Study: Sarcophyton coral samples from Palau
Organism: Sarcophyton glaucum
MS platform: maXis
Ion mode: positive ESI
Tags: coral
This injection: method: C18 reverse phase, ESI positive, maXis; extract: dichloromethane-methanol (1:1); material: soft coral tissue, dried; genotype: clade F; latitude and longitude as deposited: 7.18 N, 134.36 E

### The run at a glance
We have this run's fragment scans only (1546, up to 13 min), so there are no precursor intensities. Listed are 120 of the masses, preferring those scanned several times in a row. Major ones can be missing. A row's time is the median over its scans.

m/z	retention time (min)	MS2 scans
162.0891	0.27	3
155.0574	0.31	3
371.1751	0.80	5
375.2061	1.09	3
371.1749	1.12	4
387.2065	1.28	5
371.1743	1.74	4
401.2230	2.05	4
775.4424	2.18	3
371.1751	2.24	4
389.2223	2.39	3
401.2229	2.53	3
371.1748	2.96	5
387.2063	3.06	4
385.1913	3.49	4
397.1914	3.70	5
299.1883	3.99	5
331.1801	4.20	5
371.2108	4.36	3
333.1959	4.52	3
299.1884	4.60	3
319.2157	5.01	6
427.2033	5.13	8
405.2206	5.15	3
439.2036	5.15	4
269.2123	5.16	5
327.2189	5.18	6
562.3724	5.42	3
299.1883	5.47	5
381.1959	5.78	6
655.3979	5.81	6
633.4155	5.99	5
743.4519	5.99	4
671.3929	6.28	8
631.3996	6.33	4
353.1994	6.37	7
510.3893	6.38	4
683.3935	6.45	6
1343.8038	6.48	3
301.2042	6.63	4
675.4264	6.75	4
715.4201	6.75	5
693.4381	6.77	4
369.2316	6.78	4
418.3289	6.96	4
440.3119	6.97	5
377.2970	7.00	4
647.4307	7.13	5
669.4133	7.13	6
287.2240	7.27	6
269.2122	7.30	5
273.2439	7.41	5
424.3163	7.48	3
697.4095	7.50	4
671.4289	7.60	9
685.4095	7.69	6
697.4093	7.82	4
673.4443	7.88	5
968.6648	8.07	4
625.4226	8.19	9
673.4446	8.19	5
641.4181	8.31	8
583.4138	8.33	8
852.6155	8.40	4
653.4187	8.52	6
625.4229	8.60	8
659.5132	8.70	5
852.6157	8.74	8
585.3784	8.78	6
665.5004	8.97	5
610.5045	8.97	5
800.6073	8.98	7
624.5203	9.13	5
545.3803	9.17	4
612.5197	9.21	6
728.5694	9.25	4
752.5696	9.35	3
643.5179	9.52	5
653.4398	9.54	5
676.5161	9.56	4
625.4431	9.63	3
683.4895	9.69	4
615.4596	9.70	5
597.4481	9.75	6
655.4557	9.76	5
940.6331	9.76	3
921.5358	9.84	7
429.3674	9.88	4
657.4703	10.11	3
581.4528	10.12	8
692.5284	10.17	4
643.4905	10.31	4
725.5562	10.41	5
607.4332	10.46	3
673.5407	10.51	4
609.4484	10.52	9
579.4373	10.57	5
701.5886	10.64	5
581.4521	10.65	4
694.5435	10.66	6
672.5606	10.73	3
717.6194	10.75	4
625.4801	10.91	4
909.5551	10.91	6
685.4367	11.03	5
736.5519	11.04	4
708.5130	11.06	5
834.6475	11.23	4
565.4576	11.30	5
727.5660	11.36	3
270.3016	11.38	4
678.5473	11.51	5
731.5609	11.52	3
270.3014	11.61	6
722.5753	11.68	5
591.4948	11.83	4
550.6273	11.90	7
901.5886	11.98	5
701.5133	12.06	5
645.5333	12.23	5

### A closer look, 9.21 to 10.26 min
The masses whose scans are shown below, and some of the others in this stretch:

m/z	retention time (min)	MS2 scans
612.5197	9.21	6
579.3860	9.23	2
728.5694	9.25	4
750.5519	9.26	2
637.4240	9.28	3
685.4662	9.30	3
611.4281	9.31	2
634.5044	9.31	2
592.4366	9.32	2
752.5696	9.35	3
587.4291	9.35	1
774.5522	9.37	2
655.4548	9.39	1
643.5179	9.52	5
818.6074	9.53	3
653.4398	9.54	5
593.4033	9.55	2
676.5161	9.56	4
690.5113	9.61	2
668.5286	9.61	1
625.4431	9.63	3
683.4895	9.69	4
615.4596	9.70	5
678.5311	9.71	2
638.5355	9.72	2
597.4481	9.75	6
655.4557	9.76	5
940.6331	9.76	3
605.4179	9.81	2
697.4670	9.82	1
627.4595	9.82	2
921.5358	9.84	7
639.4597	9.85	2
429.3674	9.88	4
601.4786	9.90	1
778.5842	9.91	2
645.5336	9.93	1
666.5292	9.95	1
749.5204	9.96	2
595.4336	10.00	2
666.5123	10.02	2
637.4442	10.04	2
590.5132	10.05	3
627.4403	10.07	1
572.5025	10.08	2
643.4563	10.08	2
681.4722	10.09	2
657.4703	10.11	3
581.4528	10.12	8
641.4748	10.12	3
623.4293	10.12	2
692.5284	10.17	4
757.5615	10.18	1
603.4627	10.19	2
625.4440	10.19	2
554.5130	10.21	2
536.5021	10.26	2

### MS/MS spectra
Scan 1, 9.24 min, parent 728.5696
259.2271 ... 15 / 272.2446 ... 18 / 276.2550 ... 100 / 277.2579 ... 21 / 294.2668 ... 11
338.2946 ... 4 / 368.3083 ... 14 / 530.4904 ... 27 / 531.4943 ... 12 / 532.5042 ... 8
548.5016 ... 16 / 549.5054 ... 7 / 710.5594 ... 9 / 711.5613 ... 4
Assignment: Best ion formula, uncertain: C41H78NO9+. A better scan would help confirm this.

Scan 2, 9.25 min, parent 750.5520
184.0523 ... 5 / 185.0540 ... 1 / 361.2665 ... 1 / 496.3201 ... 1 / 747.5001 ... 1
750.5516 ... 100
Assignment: Probably HexCer 35:2;O3, C41H77NO9, as [M+Na]+. Another ion of the same compound would help confirm this. Confidence 0.79.
Fragment ions:
750.5516: C41H77NNaO9+ (precursor)
184.0523: C12H8O2+•

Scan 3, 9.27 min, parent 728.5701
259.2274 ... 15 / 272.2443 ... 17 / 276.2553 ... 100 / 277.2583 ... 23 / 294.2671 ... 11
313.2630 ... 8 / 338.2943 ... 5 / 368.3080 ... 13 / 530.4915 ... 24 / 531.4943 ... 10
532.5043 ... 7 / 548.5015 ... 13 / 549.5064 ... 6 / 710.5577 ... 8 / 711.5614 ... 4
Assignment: Comes out with scan 2, and together they fit one molecule, C41H77NO9, as [M+Na]+ there and [M+H]+ here. So this ion is probably C41H78NO9+.

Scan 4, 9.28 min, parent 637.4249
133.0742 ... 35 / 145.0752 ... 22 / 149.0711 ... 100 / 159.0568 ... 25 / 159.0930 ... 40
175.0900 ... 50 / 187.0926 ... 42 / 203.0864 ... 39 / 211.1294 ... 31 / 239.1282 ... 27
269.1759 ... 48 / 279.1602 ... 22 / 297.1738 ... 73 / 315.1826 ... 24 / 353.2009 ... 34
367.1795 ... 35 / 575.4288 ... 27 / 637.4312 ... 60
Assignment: No annotation.

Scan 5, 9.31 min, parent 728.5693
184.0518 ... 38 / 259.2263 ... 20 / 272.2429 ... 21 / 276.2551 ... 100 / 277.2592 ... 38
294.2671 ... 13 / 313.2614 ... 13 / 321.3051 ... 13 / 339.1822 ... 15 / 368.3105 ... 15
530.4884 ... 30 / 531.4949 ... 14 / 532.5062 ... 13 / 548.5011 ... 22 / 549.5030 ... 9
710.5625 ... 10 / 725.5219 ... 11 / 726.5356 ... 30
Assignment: Elutes with scan 2, and together they fit one molecule, C41H77NO9, as [M+Na]+ there and [M+H]+ here. That would make the ion C41H78NO9+.

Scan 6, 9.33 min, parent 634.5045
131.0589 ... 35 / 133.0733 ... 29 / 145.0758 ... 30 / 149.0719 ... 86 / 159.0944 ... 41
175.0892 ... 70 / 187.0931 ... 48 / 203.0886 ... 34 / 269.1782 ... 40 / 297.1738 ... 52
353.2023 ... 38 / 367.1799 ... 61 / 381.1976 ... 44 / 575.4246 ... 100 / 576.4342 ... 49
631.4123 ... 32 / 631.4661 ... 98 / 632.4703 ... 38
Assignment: Fragments with one fitting formula: 145.0758 C9H9N2+.

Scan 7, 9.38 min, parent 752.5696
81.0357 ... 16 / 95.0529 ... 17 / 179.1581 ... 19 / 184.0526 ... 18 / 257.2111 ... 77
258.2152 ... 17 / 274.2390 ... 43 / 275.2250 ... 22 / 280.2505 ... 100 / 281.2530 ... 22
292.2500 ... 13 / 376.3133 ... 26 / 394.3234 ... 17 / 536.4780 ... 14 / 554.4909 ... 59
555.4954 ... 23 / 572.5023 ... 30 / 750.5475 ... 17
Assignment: No confident match or formula.

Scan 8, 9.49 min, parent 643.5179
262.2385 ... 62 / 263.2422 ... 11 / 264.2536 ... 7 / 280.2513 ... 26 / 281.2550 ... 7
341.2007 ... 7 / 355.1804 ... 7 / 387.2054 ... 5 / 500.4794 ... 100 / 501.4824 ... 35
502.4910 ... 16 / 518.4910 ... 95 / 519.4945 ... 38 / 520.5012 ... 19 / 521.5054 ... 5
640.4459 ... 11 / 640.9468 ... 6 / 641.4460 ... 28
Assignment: Best ion formula, uncertain: C36H72N2O5P+. Another ion of the same compound would help confirm this.

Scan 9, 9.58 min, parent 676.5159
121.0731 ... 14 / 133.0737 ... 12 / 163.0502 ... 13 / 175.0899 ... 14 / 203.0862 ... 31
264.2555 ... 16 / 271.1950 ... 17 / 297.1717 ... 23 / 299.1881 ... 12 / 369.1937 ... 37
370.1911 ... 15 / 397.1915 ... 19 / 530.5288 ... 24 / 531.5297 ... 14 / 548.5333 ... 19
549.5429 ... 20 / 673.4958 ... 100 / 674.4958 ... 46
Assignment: No annotation.

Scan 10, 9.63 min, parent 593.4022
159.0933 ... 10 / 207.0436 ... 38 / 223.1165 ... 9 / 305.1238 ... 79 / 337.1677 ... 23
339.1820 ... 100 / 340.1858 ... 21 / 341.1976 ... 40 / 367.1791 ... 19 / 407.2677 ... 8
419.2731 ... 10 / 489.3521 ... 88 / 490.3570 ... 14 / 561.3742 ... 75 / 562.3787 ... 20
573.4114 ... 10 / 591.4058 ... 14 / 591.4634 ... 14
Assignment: Losses from the precursor: CH4O to 561.3742.

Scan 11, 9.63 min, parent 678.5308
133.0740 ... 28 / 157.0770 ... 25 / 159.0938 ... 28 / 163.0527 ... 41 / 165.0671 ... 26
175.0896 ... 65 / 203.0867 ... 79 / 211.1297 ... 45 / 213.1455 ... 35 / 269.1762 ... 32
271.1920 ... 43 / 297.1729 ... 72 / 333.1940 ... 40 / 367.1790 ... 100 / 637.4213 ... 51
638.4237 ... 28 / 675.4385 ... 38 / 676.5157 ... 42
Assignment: Unknown.

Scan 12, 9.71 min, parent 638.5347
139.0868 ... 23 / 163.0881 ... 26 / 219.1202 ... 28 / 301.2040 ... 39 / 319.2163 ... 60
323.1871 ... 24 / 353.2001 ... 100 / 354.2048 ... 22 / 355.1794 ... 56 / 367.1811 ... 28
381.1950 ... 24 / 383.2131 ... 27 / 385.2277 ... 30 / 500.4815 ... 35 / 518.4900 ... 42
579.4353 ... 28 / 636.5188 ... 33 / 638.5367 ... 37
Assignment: Fragments with one fitting formula: 139.0868 C7H11N2O+.

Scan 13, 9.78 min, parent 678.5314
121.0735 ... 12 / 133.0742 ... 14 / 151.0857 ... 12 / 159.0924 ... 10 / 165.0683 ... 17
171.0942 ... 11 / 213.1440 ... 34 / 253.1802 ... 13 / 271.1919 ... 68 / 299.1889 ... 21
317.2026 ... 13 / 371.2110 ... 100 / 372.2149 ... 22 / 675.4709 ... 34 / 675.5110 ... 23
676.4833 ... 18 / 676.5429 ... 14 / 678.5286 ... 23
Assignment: No annotation.

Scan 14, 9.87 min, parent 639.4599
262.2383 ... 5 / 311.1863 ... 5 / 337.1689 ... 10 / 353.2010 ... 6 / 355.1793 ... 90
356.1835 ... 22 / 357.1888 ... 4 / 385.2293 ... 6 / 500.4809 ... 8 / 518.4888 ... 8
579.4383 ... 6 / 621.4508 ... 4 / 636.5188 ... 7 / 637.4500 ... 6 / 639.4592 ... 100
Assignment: Best ion formula, uncertain: C38H64NaO6+. Another ion of the same compound would help confirm this. Much of the strong signal is not assigned to this ion.

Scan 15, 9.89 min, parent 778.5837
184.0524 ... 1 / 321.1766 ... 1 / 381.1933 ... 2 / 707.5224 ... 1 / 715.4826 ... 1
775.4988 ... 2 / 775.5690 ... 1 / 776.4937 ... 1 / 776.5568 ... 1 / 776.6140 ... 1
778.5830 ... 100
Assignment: Best ion formula, uncertain: C43H81NNaO9+. Another ion of the same compound would help confirm this.

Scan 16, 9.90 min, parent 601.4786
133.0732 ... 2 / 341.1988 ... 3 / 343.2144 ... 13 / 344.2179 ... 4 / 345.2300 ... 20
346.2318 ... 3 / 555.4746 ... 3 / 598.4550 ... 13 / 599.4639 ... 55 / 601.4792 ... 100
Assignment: Candidate ion formulas, none certain: C33H65N2O7+, score 0.17.

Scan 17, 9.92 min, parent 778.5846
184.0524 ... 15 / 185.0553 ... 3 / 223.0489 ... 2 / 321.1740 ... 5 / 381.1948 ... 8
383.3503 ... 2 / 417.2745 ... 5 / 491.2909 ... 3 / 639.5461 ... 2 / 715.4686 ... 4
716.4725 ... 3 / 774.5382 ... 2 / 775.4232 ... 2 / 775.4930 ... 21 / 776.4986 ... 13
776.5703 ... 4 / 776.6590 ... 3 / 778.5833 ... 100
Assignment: Best ion formula, uncertain: C43H81NNaO9+. Another ion of the same compound would help confirm this.

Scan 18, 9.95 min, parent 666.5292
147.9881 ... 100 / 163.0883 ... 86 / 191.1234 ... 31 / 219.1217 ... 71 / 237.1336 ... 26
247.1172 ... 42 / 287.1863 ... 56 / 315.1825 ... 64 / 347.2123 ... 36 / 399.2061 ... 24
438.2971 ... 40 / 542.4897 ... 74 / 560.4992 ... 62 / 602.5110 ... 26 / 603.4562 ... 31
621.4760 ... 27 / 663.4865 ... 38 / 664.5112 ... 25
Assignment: Losses from the precursor: CH2O2 + H2O to 602.5110.

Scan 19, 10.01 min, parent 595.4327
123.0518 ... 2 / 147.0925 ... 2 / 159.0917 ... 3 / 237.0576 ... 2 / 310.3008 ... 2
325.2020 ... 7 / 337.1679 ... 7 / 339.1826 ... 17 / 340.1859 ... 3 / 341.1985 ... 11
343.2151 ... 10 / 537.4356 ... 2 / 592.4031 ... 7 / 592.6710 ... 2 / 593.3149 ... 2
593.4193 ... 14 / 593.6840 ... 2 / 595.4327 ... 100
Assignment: No annotation.

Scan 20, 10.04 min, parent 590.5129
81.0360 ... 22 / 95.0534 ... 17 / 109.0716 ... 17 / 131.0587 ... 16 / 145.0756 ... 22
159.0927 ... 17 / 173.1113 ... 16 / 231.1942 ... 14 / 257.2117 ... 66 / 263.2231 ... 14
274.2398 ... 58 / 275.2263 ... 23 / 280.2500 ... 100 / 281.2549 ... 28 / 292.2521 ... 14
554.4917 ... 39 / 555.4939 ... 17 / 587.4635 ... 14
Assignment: Losses from the precursor: 2 H2O to 554.4917. Fragments with one fitting formula: 145.0756 C9H9N2+.

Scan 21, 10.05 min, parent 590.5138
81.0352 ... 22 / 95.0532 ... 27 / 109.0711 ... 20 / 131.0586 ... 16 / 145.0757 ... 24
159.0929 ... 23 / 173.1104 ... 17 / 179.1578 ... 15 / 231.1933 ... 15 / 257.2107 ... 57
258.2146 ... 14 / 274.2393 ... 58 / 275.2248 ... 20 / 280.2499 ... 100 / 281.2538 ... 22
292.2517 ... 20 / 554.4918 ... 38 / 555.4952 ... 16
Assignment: Losses from the precursor: 2 H2O to 554.4918. Fragments with one fitting formula: 145.0757 C9H9N2+.

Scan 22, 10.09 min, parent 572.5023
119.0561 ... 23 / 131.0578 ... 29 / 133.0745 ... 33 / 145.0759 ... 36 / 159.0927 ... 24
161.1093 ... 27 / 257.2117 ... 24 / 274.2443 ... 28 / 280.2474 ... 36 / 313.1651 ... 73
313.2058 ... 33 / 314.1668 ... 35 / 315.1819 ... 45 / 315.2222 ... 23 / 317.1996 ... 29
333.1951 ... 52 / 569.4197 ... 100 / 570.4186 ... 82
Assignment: Fragments with one fitting formula: 145.0759 C9H9N2+.

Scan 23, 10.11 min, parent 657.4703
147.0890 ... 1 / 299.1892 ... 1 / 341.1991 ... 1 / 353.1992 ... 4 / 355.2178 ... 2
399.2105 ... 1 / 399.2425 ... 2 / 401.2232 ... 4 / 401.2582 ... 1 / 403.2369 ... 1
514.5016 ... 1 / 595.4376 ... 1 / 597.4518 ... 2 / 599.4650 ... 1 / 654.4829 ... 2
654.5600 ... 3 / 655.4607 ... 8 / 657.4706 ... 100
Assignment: Best ion formula, uncertain: C38H66NaO7+. A better scan would help confirm this.

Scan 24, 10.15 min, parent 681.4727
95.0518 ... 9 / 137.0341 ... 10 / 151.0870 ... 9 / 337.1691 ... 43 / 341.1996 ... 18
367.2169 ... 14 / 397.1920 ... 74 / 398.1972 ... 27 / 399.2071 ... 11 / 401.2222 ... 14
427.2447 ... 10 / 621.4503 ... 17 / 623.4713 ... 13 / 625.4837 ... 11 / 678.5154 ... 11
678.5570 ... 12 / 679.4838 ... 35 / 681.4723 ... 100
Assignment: Losses from the precursor: C2H4O2 to 621.4503. Fragments with one fitting formula: 151.0870 C8H11N2O+.

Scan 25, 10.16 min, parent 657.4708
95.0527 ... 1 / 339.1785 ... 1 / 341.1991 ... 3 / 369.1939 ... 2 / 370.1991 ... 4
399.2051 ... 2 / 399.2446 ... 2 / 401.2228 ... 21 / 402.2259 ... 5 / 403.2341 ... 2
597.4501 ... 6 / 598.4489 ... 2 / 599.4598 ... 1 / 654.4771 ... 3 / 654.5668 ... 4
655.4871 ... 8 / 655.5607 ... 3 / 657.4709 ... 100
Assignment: Best ion formula, uncertain: C38H66NaO7+. A better scan would help confirm this.

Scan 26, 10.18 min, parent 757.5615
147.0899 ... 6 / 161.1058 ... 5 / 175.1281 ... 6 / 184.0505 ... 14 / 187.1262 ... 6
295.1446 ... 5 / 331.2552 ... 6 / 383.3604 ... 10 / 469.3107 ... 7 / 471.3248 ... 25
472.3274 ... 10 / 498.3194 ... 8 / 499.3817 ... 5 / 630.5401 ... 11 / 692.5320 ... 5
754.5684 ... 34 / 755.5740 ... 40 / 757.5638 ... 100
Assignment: Unassigned.

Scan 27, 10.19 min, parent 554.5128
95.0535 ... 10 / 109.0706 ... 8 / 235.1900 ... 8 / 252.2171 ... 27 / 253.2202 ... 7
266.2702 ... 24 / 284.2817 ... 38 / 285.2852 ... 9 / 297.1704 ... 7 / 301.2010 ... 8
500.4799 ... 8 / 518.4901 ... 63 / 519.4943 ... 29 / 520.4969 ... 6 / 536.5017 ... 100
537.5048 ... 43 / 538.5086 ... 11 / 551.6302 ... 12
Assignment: Losses from the precursor: H2O to 536.5017, 2 H2O to 518.4901.

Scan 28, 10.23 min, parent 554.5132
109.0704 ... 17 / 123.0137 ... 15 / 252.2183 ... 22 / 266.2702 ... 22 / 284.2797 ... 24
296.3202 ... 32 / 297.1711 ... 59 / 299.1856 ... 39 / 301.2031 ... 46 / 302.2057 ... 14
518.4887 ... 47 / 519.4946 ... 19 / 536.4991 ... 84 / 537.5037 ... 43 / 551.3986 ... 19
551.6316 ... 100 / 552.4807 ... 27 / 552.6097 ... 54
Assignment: No annotation.

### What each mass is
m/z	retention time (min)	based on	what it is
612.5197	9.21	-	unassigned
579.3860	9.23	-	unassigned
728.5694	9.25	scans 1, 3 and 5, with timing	probably [M+H]+ of the molecule that gives 750.5519 (likely HexCer 35:2;O3)
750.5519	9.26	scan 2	likely HexCer 35:2;O3, C41H77NO9 [M+Na]+
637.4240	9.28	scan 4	unassigned
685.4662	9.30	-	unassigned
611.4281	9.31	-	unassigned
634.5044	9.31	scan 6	unassigned
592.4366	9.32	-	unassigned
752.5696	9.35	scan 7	unassigned
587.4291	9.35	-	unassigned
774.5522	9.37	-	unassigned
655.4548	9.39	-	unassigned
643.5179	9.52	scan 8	tentatively C36H72N2O5P+
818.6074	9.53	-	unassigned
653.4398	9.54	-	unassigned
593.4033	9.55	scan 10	unassigned
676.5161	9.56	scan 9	unassigned
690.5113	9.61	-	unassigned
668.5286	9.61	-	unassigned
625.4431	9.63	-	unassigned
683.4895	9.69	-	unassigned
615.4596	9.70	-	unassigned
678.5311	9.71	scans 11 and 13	unassigned
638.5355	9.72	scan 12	unassigned
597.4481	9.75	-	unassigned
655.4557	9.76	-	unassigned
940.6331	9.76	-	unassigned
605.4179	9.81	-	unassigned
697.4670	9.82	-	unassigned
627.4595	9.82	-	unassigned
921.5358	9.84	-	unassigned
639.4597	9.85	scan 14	tentatively C38H64NaO6+ (the spectrum may be mixed)
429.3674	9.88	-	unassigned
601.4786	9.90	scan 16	unassigned
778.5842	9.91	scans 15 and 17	tentatively C43H81NNaO9+
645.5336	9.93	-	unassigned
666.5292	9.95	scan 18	unassigned
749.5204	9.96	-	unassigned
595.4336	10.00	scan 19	unassigned
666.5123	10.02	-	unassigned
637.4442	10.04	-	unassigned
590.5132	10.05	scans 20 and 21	unassigned
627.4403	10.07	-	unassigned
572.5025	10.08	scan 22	unassigned
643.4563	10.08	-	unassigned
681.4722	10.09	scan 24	unassigned
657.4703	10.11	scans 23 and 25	tentatively C38H66NaO7+
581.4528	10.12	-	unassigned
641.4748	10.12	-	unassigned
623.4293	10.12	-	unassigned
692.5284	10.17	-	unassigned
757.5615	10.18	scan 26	unassigned
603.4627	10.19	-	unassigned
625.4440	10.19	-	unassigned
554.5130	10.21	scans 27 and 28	unassigned
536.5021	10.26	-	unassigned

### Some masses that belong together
- At 9.26 min, 2 masses probably come from one molecule, likely HexCer 35:2;O3 (C41H77NO9): 750.5519 [M+Na]+ and 728.5694 [M+H]+.